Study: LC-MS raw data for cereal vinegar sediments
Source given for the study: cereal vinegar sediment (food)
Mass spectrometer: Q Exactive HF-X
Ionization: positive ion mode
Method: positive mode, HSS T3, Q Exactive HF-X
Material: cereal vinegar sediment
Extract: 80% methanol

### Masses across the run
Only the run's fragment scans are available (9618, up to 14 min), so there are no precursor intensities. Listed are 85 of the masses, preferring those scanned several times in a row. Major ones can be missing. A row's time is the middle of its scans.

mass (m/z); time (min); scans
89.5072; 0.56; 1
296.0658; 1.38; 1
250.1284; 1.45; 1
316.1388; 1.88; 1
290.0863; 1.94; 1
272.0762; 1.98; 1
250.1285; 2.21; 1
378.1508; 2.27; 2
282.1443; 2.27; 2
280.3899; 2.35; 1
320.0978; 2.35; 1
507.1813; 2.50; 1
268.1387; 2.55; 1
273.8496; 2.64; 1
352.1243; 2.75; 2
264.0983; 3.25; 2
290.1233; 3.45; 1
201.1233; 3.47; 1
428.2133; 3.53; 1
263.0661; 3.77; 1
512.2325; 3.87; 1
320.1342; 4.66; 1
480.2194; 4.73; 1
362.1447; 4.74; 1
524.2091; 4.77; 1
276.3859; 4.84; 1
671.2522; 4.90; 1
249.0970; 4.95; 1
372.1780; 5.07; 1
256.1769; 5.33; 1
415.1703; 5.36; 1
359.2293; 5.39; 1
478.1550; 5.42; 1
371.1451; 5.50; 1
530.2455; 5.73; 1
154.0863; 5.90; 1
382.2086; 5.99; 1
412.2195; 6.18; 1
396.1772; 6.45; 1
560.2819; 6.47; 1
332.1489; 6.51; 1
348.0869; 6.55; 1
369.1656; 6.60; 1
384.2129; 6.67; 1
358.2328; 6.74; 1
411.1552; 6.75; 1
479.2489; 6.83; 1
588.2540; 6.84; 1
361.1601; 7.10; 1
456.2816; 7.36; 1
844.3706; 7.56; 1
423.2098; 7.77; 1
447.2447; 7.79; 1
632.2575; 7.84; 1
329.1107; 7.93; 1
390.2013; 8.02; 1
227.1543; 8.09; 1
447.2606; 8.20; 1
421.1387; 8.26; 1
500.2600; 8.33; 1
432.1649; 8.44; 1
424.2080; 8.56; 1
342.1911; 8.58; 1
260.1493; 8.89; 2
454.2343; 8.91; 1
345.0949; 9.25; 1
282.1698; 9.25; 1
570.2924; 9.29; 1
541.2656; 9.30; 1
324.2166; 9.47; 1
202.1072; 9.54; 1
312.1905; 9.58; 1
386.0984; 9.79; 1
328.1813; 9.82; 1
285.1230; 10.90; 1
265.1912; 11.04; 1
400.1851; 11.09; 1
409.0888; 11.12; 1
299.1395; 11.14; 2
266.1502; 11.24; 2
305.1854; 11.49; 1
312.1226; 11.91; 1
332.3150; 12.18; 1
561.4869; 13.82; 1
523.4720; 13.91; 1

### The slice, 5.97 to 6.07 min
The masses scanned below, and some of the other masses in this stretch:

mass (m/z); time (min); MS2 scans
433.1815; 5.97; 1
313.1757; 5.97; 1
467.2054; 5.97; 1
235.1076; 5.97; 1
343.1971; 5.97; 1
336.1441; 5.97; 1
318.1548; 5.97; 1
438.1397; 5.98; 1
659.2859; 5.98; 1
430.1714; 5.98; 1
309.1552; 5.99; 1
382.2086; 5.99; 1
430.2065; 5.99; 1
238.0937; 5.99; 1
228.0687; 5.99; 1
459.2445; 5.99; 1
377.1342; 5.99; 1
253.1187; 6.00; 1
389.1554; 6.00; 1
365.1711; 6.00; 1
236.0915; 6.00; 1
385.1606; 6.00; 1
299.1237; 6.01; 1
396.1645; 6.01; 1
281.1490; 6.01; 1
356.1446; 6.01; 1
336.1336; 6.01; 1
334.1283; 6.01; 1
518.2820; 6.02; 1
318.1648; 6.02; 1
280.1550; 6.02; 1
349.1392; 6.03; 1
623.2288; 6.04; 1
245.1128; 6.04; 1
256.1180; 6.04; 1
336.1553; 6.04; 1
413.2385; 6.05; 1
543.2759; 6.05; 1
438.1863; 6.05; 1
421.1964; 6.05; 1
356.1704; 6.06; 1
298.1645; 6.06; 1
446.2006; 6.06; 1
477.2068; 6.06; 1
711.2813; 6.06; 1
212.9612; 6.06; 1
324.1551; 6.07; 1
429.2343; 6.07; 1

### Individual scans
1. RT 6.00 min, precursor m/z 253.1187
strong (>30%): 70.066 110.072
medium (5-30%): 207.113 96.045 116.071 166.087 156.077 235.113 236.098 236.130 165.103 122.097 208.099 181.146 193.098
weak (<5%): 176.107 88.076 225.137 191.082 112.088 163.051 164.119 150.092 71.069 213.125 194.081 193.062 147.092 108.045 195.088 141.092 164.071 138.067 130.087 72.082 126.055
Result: Precursor loses CH2O2 to 207.113. Small ions: 165.103 C9H13N2O+, 122.097 C8H12N+, 116.071 C5H10NO2+, 110.072 C5H8N3+, 96.045 C5H6NO+, 70.066 C4H8N+. Possible markers: 110.072 (histidine immonium), 70.066 (proline immonium).

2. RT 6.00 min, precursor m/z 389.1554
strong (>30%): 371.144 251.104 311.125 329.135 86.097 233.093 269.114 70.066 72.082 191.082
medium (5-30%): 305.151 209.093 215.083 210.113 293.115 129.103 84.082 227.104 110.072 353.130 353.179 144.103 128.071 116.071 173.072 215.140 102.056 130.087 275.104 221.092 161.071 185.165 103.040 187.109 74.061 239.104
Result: Precursor loses HCl to 353.179, C2H4O2 to 329.135, C6H10O5 to 227.104, C6H12O6 to 209.093. Small ions: 144.103 C7H14NO2+, 130.087 C6H12NO2+, 129.103 C6H13N2O+, 128.071 C6H10NO2+, 116.071 C5H10NO2+, 110.072 C5H8N3+, 103.040 C4H7O3+, 102.056 C4H8NO2+, 86.097 C5H12N+, 84.082 C5H10N+, 74.061 C3H8NO+, 72.082 C4H10N+, 70.066 C4H8N+. Possible markers: 110.072 (histidine immonium), 86.097 (leucine or isoleucine immonium), 84.082 (lysine or pipecolate immonium).

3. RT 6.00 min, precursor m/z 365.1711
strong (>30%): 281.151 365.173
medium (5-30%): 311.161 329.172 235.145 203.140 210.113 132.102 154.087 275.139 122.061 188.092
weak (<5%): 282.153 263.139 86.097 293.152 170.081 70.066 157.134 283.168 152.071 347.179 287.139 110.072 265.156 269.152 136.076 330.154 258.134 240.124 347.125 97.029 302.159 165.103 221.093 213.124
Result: Small ions: 154.087 C8H12NO2+, 132.102 C6H14NO2+, 122.061 C7H8NO+. Ranked ion formulas (unconfirmed): C18H25N2O6+, score 0.37.

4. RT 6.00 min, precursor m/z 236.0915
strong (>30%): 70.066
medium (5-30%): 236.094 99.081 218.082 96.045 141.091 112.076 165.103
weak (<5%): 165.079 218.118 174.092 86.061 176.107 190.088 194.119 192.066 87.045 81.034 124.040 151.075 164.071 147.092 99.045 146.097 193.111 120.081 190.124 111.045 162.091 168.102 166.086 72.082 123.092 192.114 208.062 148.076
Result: Ion C12H14NO4+, likely [M+H]+ of C12H13NO4; structure open. Confidence 0.93.
Fragment ions:
  70.066 = C4H8N+ (C8H6O4 lost)
  86.061 = C4H8NO+ (C8H6O3 lost)
  96.045 = C5H6NO+ (C7H8O3 lost)
  99.081 = C6H11O+ (C6H3NO3 lost)
  112.076 = C6H10NO+ (C6H4O3 lost)
  174.092 = C11H12NO+ (CH2O3 lost)
  190.088 = C11H12NO2+ (CH2O2 lost)
  218.082 = C12H12NO3+ (H2O lost)
  236.094 = precursor

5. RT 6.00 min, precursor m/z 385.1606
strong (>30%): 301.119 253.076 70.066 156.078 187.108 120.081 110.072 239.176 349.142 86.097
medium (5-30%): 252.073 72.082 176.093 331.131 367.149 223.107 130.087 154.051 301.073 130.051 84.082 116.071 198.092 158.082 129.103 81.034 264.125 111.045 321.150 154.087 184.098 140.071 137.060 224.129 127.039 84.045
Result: Precursor loses 2 H2O to 349.142, 3 H2O to 331.131. Small ions: 158.082 C7H12NO3+, 156.078 C6H10N3O2+, 154.087 C8H12NO2+, 154.051 C7H8NO3+, 140.071 C7H10NO2+, 130.087 C6H12NO2+, 130.051 C5H8NO3+, 129.103 C6H13N2O+, 127.039 C6H7O3+, 120.081 C8H10N+, 116.071 C5H10NO2+, 111.045 C6H7O2+, 110.072 C5H8N3+, 86.097 C5H12N+, 84.082 C5H10N+, 84.045 C4H6NO+, 81.034 C5H5O+, 72.082 C4H10N+, 70.066 C4H8N+. Possible markers: 120.081 (phenylalanine immonium), 110.072 (histidine immonium), 86.097 (leucine or isoleucine immonium).

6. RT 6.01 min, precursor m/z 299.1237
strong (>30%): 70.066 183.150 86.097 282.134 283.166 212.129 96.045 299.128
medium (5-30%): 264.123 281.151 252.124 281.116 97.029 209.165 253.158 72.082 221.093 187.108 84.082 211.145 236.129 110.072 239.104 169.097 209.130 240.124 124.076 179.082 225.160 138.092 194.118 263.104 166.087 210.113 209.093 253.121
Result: Best ion formula, uncertain: C13H19N2O6+. Confidence 0.84.
Fragment ions:
  70.066 = C4H8N+
  72.082 = C4H10N+
  84.082 = C5H10N+
  86.097 = C5H12N+
  96.045 = C5H6NO+
  97.029 = C5H5O2+
  124.076 = C7H10NO+ (C6H9NO5 lost)
  138.092 = C8H12NO+ (C5H7NO5 lost)
  166.087 = C9H12NO2+ (C4H7NO4 lost)
  179.082 = C9H11N2O2+ (C4H8O4 lost)
  183.150 = C10H19N2O+ (C3O5 lost)
  187.108 = C8H15N2O3+ (C5H4O3 lost)
  194.118 = C11H16NO2+ (C2H3NO4 lost)
  209.093 = C10H13N2O3+ (C3H6O3 lost)
  209.130 = C11H17N2O2+ (C2H2O4 lost)
  210.113 = C11H16NO3+ (C2H3NO3 lost)
  211.145 = C11H19N2O2+ (C2O4 lost)
  212.129 = C11H18NO3+ (C2HNO3 lost)
  221.093 = C11H13N2O3+ (C2H6O3 lost)
  239.104 = C11H15N2O4+ (C2H4O2 lost)
  240.124 = C12H18NO4+ (CHNO2 lost)
  263.104 = C13H15N2O4+ (2 H2O lost)
  299.128 = precursor

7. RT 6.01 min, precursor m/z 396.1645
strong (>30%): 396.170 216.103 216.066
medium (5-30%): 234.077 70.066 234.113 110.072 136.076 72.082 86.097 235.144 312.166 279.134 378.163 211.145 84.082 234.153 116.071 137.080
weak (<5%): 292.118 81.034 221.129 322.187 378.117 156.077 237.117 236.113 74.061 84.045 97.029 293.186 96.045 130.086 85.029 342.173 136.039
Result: Precursor loses C6H10O5 to 234.113, C6H12O6 to 216.103. Small ions: 156.077 C6H10N3O2+, 136.076 C8H10NO+, 116.071 C5H10NO2+, 110.072 C5H8N3+, 97.029 C5H5O2+, 96.045 C5H6NO+, 86.097 C5H12N+, 85.029 C4H5O2+, 84.082 C5H10N+, 84.045 C4H6NO+, 81.034 C5H5O+, 74.061 C3H8NO+, 72.082 C4H10N+, 70.066 C4H8N+. Possible markers: 136.076 (tyrosine immonium), 110.072 (histidine immonium), 86.097 (leucine or isoleucine immonium).

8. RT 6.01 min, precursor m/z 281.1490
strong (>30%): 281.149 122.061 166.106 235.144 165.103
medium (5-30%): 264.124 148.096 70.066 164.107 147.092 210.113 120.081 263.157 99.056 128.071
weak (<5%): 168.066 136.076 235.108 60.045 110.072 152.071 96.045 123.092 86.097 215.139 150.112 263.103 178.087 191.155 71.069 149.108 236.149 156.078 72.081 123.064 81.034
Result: Precursor loses NH3 to 264.124, CH2O2 to 235.144. Small ions: 168.066 C8H10NO3+, 165.103 C9H13N2O+, 147.092 C9H11N2+, 136.076 C8H10NO+, 128.071 C6H10NO2+, 122.061 C7H8NO+, 120.081 C8H10N+, 99.056 C4H7N2O+, 70.066 C4H8N+.

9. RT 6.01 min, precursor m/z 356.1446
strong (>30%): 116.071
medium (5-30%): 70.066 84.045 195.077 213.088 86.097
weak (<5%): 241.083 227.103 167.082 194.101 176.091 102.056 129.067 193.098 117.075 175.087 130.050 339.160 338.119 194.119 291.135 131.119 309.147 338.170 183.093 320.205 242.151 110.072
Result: Ion C15H22N3O7+, likely [M+H]+ of C15H21N3O7; structure open. Confidence 0.72.
Fragment ions:
  70.066 = C4H8N+
  84.045 = C4H6NO+
  86.097 = C5H12N+
  116.071 = C5H10NO2+
  167.082 = C8H11N2O2+ (C7H11NO5 lost)
  195.077 = C9H11N2O3+ (C6H11NO4 lost)
  213.088 = C9H13N2O4+ (C6H9NO3 lost)
  227.103 = C10H15N2O4+ (C5H7NO3 lost)
  241.083 = C10H13N2O5+ (C5H9NO2 lost)
Structure candidates, most likely first:
  Glu-Glu-Pro, NC(CCC(=O)O)C(=O)NC(CCC(=O)O)C(=O)N1CCCC1C(=O)O as [M+H-H2O]+: 18%
  O=C(O)CCC(NC(=O)C1CCC(=O)N1)C(=O)N1CCCC1C(=O)O as [M+H]+ (in silico): 13%
  none of these: 69%

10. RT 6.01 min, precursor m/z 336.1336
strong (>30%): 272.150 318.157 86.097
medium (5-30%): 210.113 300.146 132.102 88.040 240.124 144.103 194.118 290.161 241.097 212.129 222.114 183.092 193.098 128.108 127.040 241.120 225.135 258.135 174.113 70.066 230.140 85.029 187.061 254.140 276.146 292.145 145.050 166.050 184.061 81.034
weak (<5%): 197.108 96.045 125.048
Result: Small ions: 174.113 C8H16NO3+, 144.103 C7H14NO2+, 132.102 C6H14NO2+, 128.108 C7H14NO+, 127.040 C6H7O3+, 88.040 C3H6NO2+, 86.097 C5H12N+, 85.029 C4H5O2+, 81.034 C5H5O+, 70.066 C4H8N+. Possible markers: 86.097 (leucine or isoleucine immonium).

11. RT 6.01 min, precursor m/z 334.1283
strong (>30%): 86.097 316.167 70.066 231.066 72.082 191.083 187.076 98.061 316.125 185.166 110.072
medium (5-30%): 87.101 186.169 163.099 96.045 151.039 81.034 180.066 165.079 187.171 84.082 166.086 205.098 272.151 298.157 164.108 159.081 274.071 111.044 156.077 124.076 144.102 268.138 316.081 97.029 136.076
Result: Small ions: 164.108 C10H14NO+, 156.077 C6H10N3O2+, 136.076 C8H10NO+, 124.076 C7H10NO+, 111.044 C6H7O2+, 110.072 C5H8N3+, 98.061 C5H8NO+, 97.029 C5H5O2+, 96.045 C5H6NO+, 86.097 C5H12N+, 84.082 C5H10N+, 81.034 C5H5O+, 72.082 C4H10N+, 70.066 C4H8N+. Possible markers: 110.072 (histidine immonium), 86.097 (leucine or isoleucine immonium), 84.082 (lysine or pipecolate immonium).

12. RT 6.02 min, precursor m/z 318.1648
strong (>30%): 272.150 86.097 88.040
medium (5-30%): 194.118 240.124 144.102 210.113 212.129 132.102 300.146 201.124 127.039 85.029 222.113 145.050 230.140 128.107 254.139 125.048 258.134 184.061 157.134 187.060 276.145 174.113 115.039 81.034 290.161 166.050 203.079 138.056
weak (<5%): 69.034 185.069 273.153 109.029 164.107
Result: Small ions: 157.134 C8H17N2O+, 144.102 C7H14NO2+, 138.056 C7H8NO2+, 132.102 C6H14NO2+, 128.107 C7H14NO+, 127.039 C6H7O3+, 115.039 C5H7O3+, 88.040 C3H6NO2+, 86.097 C5H12N+, 85.029 C4H5O2+, 81.034 C5H5O+. Possible markers: 86.097 (leucine or isoleucine immonium).

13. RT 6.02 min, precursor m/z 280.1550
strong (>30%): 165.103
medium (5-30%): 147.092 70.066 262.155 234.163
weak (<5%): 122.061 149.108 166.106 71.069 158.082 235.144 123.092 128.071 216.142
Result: Best ion formula, uncertain: C15H22NO4+. This ion alone may not settle the call. Some main peaks are unassigned, so the spectrum may be mixed.

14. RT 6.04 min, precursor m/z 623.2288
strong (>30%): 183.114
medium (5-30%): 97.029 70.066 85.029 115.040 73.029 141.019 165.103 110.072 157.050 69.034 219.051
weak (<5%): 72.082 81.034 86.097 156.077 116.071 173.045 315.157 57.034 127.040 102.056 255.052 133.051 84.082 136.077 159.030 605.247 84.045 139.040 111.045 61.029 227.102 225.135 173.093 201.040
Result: Small ions: 165.103 C9H13N2O+, 157.050 C7H9O4+, 115.040 C5H7O3+, 110.072 C5H8N3+, 97.029 C5H5O2+, 85.029 C4H5O2+, 73.029 C3H5O2+, 70.066 C4H8N+, 69.034 C4H5O+.

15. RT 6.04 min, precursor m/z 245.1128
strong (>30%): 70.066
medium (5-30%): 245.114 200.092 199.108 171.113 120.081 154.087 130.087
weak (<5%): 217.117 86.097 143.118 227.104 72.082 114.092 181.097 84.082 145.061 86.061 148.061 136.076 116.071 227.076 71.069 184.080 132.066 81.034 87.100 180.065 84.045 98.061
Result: Ion formula C10H17N2O5+; adduct and structure open. Confidence 1.00. Class: Carboxylic acids and derivatives.
Fragment ions:
  70.066 = C4H8N+ (C6H9NO5 lost)
  86.097 = C5H12N+ (C5H5NO5 lost)
  120.081 = C8H10N+ (C2H7NO5 lost)
  130.087 = C6H12NO2+ (C4H5NO3 lost)
  154.087 = C8H12NO2+ (C2H5NO3 lost)
  171.113 = C8H15N2O2+ (C2H2O3 lost)
  199.108 = C9H15N2O3+ (CH2O2 lost)
  200.092 = C9H14NO4+ (CH3NO lost)
  245.114 = precursor

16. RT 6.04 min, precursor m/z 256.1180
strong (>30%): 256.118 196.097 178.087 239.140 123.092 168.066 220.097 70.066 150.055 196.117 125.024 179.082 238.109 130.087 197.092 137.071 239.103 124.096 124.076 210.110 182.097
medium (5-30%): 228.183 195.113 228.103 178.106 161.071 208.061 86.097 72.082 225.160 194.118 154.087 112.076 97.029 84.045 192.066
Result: Ion C12H18NO5+, likely [M+H]+ of C12H17NO5; structure open. Confidence 0.79.
Fragment ions:
  70.066 = C4H8N+ (C8H10O5 lost)
  72.082 = C4H10N+ (C8H8O5 lost)
  84.045 = C4H6NO+ (C8H12O4 lost)
  86.097 = C5H12N+ (C7H6O5 lost)
  97.029 = C5H5O2+ (C7H13NO3 lost)
  112.076 = C6H10NO+ (C6H8O4 lost)
  124.076 = C7H10NO+ (C5H8O4 lost)
  125.024 = C6H5O3+ (C6H13NO2 lost)
  130.087 = C6H12NO2+ (C6H6O3 lost)
  150.055 = C8H8NO2+ (C4H10O3 lost)
  154.087 = C8H12NO2+ (C4H6O3 lost)
  168.066 = C8H10NO3+ (C4H8O2 lost)
  178.087 = C10H12NO2+ (C2H6O3 lost)
  192.066 = C10H10NO3+
  194.118 = C11H16NO2+ (CH2O3 lost)
  196.097 = C10H14NO3+ (C2H4O2 lost)
  208.061 = C10H10NO4+
  220.097 = C12H14NO3+ (2 H2O lost)
  238.109 = C12H16NO4+ (H2O lost)
  256.118 = precursor
Structure candidates for C12H17NO5 [M+H]+, most likely first:
  Rubrobramide, CC(C)CC12NC(=O)C3(O)C(=O)CC(C)(OC13)O2: 38%
  CCC(C)C12NC(=O)C3(O)C(=O)CC(C)(OC31)O2: 4%
  none of these: 58%

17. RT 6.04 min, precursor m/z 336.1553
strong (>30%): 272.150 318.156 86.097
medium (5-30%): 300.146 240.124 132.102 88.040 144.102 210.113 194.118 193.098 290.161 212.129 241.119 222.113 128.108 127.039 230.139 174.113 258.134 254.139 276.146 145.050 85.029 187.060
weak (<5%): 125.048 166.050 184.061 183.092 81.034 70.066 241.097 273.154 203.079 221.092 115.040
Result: Ion C16H22N3O5+, likely [M+H]+ of C16H21N3O5; structure open. A better scan would help confirm this. Confidence 0.79.
Fragment ions:
  70.066 = C4H8N+
  81.034 = C5H5O+
  85.029 = C4H5O2+
  86.097 = C5H12N+
  88.040 = C3H6NO2+
  127.039 = C6H7O3+
  128.108 = C7H14NO+
  132.102 = C6H14NO2+
  144.102 = C7H14NO2+ (C9H8N2O3 lost)
  145.050 = C6H9O4+ (C10H13N3O lost)
  166.050 = C8H8NO3+ (C8H14N2O2 lost)
  174.113 = C8H16NO3+ (C8H6N2O2 lost)
  183.092 = C12H11N2+ (C4H11NO5 lost)
  184.061 = C8H10NO4+ (C8H12N2O lost)
  187.060 = C8H11O5+ (C8H11N3 lost)
  193.098 = C10H13N2O2+ (C6H9NO3 lost)
  194.118 = C11H16NO2+ (C5H6N2O3 lost)
  210.113 = C11H16NO3+ (C5H6N2O2 lost)
  212.129 = C11H18NO3+ (C5H4N2O2 lost)
  222.113 = C12H16NO3+ (C4H6N2O2 lost)
  240.124 = C12H18NO4+ (C4H4N2O lost)
  241.119 = C11H17N2O4+ (C5H5NO lost)
  254.139 = C13H20NO4+ (C3H2N2O lost)
  258.134 = C12H20NO5+ (C4H2N2 lost)
Structure candidates for C16H21N3O5 [M+H]+, most likely first:
  Pro-Gly-Tyr, O=C(CNC(=O)C1CCCN1)NC(Cc1ccc(O)cc1)C(=O)O: 27%
  none of these: 73%

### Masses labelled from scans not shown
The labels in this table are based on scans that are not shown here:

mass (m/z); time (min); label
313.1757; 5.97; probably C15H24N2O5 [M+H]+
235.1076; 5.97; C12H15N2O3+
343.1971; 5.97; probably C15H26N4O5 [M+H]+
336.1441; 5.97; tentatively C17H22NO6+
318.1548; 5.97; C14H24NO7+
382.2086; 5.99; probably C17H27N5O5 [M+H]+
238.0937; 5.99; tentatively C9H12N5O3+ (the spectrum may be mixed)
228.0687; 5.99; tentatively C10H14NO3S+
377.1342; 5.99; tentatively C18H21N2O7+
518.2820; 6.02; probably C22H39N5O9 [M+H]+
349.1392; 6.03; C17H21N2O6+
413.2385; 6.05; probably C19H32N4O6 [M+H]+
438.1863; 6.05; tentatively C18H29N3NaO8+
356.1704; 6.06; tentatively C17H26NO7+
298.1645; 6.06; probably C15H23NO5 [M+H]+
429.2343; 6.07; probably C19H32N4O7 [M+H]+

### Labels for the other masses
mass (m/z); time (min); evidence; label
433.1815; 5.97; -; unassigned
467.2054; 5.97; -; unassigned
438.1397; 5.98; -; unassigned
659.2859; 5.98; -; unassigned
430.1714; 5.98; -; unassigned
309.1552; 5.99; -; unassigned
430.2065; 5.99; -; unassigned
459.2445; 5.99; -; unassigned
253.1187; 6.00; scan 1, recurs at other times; unassigned (perhaps background, or a peak's tail)
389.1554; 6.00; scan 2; unassigned
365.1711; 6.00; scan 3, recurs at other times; unassigned (perhaps background, or a peak's tail)
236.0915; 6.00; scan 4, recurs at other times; probably C12H13NO4 [M+H]+ (perhaps background, or a peak's tail)
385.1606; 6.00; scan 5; unassigned
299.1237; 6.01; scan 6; tentatively C13H19N2O6+
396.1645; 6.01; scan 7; unassigned
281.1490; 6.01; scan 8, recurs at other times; unassigned (perhaps background, or a peak's tail)
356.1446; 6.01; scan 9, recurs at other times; probably C15H21N3O7 [M+H]+ (perhaps background, or a peak's tail)
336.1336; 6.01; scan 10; unassigned
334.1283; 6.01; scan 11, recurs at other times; unassigned (perhaps background, or a peak's tail)
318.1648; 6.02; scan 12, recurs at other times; unassigned (perhaps background, or a peak's tail)
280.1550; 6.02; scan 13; tentatively C15H22NO4+ (the spectrum may be mixed)
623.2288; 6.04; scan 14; unassigned
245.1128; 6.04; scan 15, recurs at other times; C10H17N2O5+ (perhaps background, or a peak's tail)
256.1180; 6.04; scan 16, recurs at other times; probably C12H17NO5 [M+H]+ (perhaps background, or a peak's tail)
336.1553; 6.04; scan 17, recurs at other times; probably C16H21N3O5 [M+H]+ (perhaps background, or a peak's tail)
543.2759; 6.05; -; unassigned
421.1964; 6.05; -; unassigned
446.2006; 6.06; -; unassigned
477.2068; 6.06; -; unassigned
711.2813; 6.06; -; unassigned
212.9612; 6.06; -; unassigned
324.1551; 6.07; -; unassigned